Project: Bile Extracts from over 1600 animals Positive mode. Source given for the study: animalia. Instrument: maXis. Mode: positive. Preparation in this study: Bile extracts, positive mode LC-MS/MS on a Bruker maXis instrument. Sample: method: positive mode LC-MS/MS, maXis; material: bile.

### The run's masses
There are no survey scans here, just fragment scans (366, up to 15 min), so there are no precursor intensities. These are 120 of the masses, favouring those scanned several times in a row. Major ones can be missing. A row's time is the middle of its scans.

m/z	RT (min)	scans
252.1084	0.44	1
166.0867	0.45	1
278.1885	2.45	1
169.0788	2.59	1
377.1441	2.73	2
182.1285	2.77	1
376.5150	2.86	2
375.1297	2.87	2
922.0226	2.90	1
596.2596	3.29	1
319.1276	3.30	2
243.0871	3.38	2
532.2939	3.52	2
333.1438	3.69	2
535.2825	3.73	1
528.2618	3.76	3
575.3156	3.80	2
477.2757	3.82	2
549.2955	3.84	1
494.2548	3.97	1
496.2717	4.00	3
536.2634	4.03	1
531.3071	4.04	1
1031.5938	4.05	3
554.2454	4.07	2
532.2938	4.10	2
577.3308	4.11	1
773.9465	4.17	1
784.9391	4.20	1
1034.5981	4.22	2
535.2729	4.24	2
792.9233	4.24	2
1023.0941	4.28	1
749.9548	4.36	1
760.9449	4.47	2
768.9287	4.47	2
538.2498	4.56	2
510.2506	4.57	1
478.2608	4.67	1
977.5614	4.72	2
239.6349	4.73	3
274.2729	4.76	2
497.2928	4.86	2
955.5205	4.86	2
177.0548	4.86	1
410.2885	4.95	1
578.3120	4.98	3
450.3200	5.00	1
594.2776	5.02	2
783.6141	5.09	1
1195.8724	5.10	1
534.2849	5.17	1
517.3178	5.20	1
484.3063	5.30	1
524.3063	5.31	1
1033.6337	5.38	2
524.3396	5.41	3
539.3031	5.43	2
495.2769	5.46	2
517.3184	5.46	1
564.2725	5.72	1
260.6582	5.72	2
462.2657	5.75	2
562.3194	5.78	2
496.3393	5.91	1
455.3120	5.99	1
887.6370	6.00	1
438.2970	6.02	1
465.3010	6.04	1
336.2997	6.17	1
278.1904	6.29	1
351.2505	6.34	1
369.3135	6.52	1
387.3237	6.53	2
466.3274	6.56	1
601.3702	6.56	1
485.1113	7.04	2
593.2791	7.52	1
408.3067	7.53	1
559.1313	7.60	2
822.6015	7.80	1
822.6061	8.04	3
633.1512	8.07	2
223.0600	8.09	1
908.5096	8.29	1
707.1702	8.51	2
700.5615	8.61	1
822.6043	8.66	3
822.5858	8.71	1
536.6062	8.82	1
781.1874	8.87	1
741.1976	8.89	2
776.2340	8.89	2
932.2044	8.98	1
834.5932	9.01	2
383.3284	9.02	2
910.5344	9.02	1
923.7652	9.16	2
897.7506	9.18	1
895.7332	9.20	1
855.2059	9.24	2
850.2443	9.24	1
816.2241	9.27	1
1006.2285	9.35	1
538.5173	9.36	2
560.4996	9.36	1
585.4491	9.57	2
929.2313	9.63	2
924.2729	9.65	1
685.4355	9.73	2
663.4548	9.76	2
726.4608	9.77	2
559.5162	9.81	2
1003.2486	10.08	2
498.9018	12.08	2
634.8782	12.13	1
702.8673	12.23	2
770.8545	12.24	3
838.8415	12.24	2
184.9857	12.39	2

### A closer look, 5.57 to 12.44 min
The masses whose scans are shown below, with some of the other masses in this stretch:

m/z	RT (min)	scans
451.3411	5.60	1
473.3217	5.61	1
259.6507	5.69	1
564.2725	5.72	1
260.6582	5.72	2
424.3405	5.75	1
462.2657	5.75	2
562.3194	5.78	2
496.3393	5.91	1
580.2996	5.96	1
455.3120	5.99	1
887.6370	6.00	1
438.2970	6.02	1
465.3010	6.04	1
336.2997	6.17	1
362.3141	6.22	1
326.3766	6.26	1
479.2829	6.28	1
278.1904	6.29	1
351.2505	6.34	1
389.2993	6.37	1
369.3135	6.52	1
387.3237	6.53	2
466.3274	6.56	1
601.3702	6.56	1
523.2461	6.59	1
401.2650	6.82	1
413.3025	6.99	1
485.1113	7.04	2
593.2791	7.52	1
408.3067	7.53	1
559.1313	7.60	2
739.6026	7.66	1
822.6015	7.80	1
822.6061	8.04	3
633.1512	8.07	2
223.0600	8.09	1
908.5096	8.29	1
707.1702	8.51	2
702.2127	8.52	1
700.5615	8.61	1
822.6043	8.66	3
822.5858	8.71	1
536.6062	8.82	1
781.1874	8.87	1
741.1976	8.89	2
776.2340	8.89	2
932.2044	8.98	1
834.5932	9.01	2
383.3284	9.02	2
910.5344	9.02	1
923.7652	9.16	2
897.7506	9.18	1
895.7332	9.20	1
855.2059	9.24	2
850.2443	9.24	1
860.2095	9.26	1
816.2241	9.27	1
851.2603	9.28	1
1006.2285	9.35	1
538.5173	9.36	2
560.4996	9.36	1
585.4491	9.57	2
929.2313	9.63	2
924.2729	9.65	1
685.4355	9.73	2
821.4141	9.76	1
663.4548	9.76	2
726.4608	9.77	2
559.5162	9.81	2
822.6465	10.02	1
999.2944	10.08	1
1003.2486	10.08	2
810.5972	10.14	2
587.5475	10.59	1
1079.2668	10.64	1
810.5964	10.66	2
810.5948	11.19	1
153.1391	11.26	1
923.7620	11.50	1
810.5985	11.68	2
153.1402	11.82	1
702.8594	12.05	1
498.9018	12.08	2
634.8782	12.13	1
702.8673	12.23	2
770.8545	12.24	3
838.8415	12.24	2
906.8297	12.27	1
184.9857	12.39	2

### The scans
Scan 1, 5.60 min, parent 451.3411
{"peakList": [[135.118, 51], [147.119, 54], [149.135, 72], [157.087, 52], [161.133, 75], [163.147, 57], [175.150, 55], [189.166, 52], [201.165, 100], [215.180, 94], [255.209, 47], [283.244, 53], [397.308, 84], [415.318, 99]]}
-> [M+H]+ of C27H46O5; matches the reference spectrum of CC(CCC(O)C(C)C(=O)O)C1CCC2C3C(O)CC4CC(O)CCC4(C)C3CCC12C.
Peak formulas, by exact mass: m/z 415.318 C27H43O3+ loss of 2 H2O; m/z 397.308 C27H41O2+ loss of 3 H2O; m/z 215.180 C16H23+; m/z 201.165 C15H21+; m/z 163.147 C12H19+; m/z 161.133 C12H17+; m/z 157.087 C8H13O3+; m/z 135.118 C10H15+

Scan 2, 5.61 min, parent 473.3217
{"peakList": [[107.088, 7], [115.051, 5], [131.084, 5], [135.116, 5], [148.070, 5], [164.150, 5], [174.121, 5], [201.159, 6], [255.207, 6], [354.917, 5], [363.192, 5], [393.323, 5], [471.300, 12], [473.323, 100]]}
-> Appears at about the same time as scan 1, and the two masses fit one molecule, C27H46O5, as [M+H]+ there and [M+Na]+ here. That would make the ion C27H46NaO5+.

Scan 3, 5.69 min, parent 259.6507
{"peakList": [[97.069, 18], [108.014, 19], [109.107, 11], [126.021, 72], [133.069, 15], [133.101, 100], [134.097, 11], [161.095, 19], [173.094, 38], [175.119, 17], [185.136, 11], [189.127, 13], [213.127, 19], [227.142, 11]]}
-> No confident formula. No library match.

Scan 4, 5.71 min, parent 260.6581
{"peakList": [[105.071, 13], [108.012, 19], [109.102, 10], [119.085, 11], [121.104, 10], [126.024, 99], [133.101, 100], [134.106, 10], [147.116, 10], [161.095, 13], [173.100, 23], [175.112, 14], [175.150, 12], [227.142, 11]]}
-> No confident formula. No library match.

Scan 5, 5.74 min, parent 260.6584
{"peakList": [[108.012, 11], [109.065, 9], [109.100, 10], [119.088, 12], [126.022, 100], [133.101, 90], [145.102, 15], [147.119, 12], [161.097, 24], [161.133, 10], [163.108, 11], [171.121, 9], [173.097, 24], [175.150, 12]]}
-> No confident formula. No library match.

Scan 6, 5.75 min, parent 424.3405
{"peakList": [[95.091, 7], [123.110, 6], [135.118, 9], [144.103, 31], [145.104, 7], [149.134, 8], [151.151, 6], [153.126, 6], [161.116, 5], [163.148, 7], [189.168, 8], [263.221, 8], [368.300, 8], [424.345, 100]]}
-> Best ion formula, uncertain: C25H46NO4+.

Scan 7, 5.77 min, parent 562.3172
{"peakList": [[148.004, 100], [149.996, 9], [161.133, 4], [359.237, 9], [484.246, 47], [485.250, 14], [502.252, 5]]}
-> Best ion formula, uncertain: C29H49NNaO6S+. This ion alone may not settle the call. (p = 0.52).
Peak formulas, by exact mass: m/z 161.133 C12H17+

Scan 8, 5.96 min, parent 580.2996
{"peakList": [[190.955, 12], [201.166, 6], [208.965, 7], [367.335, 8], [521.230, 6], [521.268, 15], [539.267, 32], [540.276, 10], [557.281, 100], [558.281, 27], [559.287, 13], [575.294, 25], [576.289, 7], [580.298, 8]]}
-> Best ion formula, uncertain: C32H44NaO8+. The selected precursor is its M+1 isotope peak.

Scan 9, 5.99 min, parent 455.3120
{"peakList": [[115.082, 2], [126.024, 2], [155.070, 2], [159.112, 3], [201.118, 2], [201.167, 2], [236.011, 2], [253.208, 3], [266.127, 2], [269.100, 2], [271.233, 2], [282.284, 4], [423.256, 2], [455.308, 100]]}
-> Ion formula C27H44NaO4+; adduct and structure open. This ion alone may not settle the call.

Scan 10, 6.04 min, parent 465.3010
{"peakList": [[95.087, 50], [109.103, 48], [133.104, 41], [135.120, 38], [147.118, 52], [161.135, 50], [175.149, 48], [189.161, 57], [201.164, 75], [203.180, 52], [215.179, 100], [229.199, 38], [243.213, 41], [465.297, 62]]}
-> By mass alone: 109.103 C8H13+, 95.087 C7H11+. No confident formula. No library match.

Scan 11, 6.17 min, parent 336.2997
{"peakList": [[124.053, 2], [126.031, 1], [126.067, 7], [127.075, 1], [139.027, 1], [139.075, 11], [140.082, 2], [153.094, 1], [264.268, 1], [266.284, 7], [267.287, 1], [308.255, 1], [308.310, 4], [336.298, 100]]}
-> Best ion formula, uncertain: C20H38N3O+. A better scan would help confirm this. (p = 0.72).
Peak formulas, by exact mass: m/z 336.298 precursor; m/z 266.284 C18H36N+ loss of C2H2N2O; m/z 264.268 C18H34N+ loss of C2H4N2O; m/z 140.082 C6H10N3O+; m/z 126.067 C5H8N3O+

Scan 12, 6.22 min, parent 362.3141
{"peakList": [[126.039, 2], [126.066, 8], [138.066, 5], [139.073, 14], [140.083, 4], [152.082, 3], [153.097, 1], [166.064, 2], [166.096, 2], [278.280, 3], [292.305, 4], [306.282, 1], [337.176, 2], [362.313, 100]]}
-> Best ion formula, uncertain: C20H41N3NaO+. This ion alone may not settle the call.

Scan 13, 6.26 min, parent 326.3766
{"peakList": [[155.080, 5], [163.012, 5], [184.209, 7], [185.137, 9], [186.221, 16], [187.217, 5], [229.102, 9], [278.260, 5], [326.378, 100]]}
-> [M]+ of C22H48N; a weak lead is Didecyl-dimethylammonium, CCCCCCCCCC[N+](C)(C)CCCCCCCCCC or something close to it.

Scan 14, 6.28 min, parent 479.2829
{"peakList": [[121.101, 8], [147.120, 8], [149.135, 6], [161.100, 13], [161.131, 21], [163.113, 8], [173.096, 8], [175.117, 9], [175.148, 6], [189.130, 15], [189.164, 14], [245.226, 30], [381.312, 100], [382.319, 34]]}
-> Best ion formula, uncertain: C27H43O5S+. This ion alone may not settle the call. (p = 0.58).
Peak formulas, by exact mass: m/z 381.312 C27H41O+ loss of H2O4S; m/z 245.226 C18H29+; m/z 189.164 C14H21+; m/z 189.130 C10H21OS+; m/z 175.148 C13H19+; m/z 175.117 C9H19OS+; m/z 173.096 C12H13O+; m/z 163.113 C11H15O+; m/z 161.100 C8H17OS+; m/z 147.120 C8H19S+; m/z 121.101 C9H13+

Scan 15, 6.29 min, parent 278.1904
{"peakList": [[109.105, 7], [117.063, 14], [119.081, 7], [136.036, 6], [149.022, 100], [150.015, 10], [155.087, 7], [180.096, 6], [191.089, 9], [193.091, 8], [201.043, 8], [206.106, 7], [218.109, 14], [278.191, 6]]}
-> Ion formula C20H24N+; adduct and structure open. A better scan would help confirm this. Much of the strong signal is not assigned to this ion.

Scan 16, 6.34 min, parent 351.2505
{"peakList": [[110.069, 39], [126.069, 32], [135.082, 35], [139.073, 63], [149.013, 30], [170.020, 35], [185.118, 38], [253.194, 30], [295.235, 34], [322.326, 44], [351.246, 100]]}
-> Best ion formula, uncertain: C21H35O4+. This ion alone may not settle the call.

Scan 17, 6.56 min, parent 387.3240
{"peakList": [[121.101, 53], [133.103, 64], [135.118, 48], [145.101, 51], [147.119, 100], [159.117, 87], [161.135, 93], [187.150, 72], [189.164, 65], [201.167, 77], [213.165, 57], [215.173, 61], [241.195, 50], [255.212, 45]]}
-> Ion formula C26H43O2+; adduct and structure open. (p = 0.95). Likely class: Steroids and steroid derivatives.
Chance of each structure for C26H42O2 [M+H]+: CC(=O)CCCC(C)C1CCC2C3CC=C4CC(O)CCC4(C)C3CCC12C (0.07); CC12CCC(O)CC1=CCC1C2CCC2(C)C(CCCC(O)C3CC3)CCC12 (0.06); CCC(=O)CCC(C)C1CCC2C3CC=C4CC(O)CCC4(C)C3CCC12C (0.06); none of these (0.81)
Peak formulas, by exact mass: m/z 255.212 C19H27+; m/z 241.195 C18H25+; m/z 213.165 C16H21+; m/z 189.164 C14H21+; m/z 187.150 C14H19+; m/z 159.117 C12H15+; m/z 145.101 C11H13+; m/z 135.118 C10H15+; m/z 121.101 C9H13+

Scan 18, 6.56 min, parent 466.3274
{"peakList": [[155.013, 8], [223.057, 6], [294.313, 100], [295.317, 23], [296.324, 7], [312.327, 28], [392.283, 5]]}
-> Ion formula C23H49NO6P+; adduct and structure open. A better scan would help confirm this.

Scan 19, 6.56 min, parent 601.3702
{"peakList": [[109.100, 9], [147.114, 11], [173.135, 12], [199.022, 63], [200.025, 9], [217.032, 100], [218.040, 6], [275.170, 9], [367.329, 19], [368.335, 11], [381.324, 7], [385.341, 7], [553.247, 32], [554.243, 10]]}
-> Best ion formula, uncertain: C33H54NaO8+. A better scan would help confirm this. (p = 0.78).
Peak formulas, by exact mass: m/z 385.341 C25H46NaO+; m/z 199.022 C6H8NaO6+

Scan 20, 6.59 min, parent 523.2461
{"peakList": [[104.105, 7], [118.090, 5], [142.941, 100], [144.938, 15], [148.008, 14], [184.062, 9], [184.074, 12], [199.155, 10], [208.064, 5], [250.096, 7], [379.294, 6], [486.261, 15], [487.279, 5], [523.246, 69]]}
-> Best ion formula, uncertain: C22H45KO9P+. This ion alone may not settle the call. Much of the strong signal is not assigned to this ion.

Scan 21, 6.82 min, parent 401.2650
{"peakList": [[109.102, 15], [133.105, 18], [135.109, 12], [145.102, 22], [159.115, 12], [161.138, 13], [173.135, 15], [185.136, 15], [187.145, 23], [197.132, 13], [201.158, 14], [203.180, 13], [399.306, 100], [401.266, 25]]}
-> Best ion formula, uncertain: C23H38NaO4+. A better scan would help confirm this. Much of the strong signal is not assigned to this ion.

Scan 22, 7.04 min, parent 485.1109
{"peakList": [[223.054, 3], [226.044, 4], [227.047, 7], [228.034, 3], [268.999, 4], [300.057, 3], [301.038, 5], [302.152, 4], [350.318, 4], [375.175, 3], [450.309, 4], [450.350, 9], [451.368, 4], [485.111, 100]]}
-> Ion formula C23H21F3N2NaO3S+; adduct and structure open. This ion alone may not settle the call. (p = 0.90)

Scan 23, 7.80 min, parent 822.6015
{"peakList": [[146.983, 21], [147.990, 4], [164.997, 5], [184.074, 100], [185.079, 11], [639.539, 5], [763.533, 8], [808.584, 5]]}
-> Best ion formula, uncertain: C47H85NO8P+.
Peak formulas, by exact mass: m/z 808.584 C46H83NO8P+ loss of CH2; m/z 763.533 C44H76O8P+ loss of C3H9N; m/z 184.074 C5H15NO4P+; m/z 146.983 C4H4O4P+

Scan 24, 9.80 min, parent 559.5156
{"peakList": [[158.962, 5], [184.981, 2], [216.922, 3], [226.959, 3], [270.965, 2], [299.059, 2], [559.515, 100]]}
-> Likely inorganic or metal-containing ion. A better scan would help confirm this. (p = 0.78)

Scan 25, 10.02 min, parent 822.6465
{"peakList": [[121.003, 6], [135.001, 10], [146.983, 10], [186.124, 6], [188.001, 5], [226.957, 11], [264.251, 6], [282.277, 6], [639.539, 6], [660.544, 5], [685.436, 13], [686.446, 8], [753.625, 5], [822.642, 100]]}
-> Best ion formula, uncertain: C46H89NNaO9+. A better scan would help confirm this.

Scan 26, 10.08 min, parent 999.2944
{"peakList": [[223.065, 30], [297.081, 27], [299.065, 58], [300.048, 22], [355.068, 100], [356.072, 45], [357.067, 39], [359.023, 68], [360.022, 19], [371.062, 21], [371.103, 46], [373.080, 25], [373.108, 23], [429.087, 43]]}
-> Likely siloxane background ion. (p = 0.95)

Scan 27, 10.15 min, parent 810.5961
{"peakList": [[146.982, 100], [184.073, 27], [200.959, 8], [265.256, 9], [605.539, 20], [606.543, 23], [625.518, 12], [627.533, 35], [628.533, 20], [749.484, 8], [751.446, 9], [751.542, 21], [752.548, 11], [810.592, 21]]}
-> Best ion formula, uncertain: C46H85NO8P+. (p = 0.59).
Peak formulas, by exact mass: m/z 810.592 precursor; m/z 628.533 C40H70NO4+; m/z 184.073 C5H15NO4P+

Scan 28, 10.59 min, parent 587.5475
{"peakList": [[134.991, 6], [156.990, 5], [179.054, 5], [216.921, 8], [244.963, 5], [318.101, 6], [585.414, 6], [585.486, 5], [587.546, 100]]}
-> Likely inorganic or metal-containing ion. A better scan would help confirm this. (p = 0.77)

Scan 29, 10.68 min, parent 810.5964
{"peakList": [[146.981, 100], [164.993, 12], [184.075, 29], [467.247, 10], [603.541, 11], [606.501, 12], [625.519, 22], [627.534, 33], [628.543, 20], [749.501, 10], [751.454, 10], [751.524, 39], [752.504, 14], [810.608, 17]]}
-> Best ion formula, uncertain: C46H85NO8P+. (p = 0.87). Likely class: Glycerophospholipids.
Peak formulas, by exact mass: m/z 810.608 precursor; m/z 751.524 C43H76O8P+ loss of C3H9N; m/z 627.534 C41H71O4+; m/z 606.501 C37H69NO3P+; m/z 184.075 C12H10NO+; m/z 164.993 C4H6O5P+

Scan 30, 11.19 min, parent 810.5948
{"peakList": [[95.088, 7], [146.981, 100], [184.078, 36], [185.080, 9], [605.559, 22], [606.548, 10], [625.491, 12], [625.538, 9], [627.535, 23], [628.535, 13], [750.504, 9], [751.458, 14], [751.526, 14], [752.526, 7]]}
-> Ion formula C46H85NO8P+; adduct and structure open. A better scan would help confirm this.

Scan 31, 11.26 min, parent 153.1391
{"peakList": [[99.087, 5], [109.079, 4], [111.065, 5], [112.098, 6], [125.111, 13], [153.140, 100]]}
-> Best ion formula, uncertain: C9H17N2+.

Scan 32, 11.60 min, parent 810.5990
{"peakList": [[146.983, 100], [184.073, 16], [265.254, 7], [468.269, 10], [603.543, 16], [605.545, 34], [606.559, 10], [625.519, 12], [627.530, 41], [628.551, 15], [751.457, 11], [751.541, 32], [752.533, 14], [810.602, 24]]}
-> Probably PC 38:4, C46H84NO8P, as [M+H]+. (p = 0.76).
Peak formulas, by exact mass: m/z 810.602 precursor; m/z 468.269 C21H43NO8P+; m/z 265.254 C18H33O+; m/z 184.073 C5H15NO4P+; m/z 146.983 C4H4O4P+

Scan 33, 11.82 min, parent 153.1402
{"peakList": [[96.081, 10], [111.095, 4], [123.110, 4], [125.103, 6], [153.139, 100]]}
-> Ion formula C9H17N2+; adduct and structure open.

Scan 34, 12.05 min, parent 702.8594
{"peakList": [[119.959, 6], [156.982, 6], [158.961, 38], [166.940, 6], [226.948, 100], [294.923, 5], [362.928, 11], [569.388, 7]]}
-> Likely salt cluster ion. A better scan would help confirm this. (p = 0.80)

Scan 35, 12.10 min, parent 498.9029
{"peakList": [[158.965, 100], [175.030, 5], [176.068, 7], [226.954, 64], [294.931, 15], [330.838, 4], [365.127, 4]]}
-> Likely salt cluster ion. (p = 0.80)

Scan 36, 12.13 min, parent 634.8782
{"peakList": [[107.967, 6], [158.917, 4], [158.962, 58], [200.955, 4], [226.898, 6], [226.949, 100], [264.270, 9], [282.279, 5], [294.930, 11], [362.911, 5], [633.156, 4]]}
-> Likely salt cluster ion. (p = 0.80)

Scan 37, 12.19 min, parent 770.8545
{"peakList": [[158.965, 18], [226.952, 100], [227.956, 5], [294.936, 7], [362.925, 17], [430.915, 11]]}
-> Likely salt cluster ion. A better scan would help confirm this. (p = 0.88)

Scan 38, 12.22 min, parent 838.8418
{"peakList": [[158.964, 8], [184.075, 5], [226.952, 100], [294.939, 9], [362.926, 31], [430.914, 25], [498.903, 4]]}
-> Likely salt cluster ion. (p = 0.89)

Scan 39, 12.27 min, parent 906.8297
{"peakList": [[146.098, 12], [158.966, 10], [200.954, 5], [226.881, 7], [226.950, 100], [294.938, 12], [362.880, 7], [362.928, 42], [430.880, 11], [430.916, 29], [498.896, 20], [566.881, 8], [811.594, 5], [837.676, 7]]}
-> Likely salt cluster ion. (p = 0.90)

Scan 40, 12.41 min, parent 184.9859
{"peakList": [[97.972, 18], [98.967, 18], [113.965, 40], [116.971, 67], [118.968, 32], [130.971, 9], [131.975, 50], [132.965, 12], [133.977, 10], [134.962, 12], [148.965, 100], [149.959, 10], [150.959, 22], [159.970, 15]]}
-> Likely inorganic or metal-containing ion. (p = 0.80)

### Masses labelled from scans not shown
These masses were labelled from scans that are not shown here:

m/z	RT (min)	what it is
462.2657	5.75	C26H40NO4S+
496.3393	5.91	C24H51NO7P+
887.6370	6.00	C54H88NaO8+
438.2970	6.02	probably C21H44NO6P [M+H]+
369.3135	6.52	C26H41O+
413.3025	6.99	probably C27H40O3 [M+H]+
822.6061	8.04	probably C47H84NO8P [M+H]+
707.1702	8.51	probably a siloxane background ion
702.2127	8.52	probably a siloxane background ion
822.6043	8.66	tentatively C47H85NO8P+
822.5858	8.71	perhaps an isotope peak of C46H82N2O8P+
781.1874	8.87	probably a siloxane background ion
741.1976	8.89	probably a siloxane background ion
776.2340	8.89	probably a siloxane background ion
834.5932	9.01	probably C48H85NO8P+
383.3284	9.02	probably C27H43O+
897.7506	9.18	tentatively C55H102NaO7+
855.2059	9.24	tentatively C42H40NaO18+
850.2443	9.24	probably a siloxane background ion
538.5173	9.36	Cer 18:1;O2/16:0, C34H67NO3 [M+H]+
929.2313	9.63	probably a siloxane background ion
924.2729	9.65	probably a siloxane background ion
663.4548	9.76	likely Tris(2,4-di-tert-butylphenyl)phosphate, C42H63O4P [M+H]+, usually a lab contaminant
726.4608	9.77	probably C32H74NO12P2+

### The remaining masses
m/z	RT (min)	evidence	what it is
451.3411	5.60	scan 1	putatively CC(CCC(O)C(C)C(=O)O)C1CCC2C3C(O)CC4CC(O)CCC4(C)C3CCC12C, C27H46O5 [M+H]+
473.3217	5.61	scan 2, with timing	probably [M+Na]+ of the molecule that gives 451.3411 (C27H46O5)
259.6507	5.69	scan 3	unlabelled
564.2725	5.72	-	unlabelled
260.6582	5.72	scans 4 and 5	unlabelled
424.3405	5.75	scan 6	tentatively C25H46NO4+
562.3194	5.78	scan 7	tentatively C29H49NNaO6S+
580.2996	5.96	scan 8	perhaps an isotope peak of C32H44NaO8+
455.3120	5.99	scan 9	probably C27H44NaO4+
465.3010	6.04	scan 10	unlabelled
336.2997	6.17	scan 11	tentatively C20H38N3O+
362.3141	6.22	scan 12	tentatively C20H41N3NaO+
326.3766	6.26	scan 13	tentatively Didecyl-dimethylammonium or an isomer, C22H48N [M]+, usually a lab contaminant
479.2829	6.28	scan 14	tentatively C27H43O5S+
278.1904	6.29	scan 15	probably C20H24N+ (the spectrum may be mixed)
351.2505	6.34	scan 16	tentatively C21H35O4+
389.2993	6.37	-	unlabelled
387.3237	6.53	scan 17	C26H43O2+
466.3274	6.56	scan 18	probably C23H49NO6P+
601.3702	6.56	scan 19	tentatively C33H54NaO8+
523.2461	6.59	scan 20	tentatively C22H45KO9P+ (the spectrum may be mixed)
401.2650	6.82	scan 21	tentatively C23H38NaO4+ (the spectrum may be mixed)
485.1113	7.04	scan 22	probably C23H21F3N2NaO3S+
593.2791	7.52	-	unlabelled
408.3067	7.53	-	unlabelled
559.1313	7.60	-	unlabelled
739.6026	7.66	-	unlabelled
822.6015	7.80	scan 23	tentatively C47H85NO8P+
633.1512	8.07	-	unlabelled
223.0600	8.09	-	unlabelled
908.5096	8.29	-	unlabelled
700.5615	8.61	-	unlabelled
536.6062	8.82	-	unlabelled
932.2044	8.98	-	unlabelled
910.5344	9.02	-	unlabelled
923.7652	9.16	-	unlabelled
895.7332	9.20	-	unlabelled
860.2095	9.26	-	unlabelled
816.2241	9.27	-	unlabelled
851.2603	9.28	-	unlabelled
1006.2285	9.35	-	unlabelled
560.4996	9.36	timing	probably [M+Na]+ of the molecule that gives 538.5173 (Cer 18:1;O2/16:0)
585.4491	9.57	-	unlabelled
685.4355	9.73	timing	probably [M+Na]+ of the molecule that gives 663.4548 (likely Tris(2,4-di-tert-butylphenyl)phosphate), usually a lab contaminant
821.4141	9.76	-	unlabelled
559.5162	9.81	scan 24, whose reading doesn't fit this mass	unlabelled
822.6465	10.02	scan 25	tentatively C46H89NNaO9+
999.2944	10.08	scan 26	probably a siloxane background ion
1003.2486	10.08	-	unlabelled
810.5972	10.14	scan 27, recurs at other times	tentatively C46H85NO8P+ (perhaps background, or a peak's tail)
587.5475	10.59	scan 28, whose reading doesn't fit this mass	unlabelled
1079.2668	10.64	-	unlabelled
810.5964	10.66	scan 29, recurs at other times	tentatively C46H85NO8P+ (perhaps background, or a peak's tail)
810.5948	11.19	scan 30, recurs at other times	probably C46H85NO8P+ (perhaps background, or a peak's tail)
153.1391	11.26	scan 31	tentatively C9H17N2+
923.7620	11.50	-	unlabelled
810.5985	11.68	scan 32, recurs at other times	likely PC 38:4, C46H84NO8P [M+H]+ (perhaps background, or a peak's tail)
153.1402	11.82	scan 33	probably C9H17N2+
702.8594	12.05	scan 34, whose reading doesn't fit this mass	unlabelled
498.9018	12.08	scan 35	probably a salt cluster ion
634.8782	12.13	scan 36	probably a salt cluster ion
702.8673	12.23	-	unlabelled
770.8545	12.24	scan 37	probably a salt cluster ion
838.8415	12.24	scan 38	probably a salt cluster ion
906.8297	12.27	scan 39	probably a salt cluster ion
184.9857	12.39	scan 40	probably an inorganic or metal-containing ion

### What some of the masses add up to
- At 5.60 min, 2 masses probably come from one molecule, putatively CC(CCC(O)C(C)C(=O)O)C1CCC2C3C(O)CC4CC(O)CCC4(C)C3CCC12C (C27H46O5): 451.3411 [M+H]+ and 473.3217 [M+Na]+.
- At 9.36 min, 2 masses probably come from one molecule, Cer 18:1;O2/16:0 (C34H67NO3): 538.5173 [M+H]+ and 560.4996 [M+Na]+.
- At 9.76 min, 2 masses probably come from one molecule, likely Tris(2,4-di-tert-butylphenyl)phosphate (C42H63O4P), usually a lab contaminant: 663.4548 [M+H]+ and 685.4355 [M+Na]+.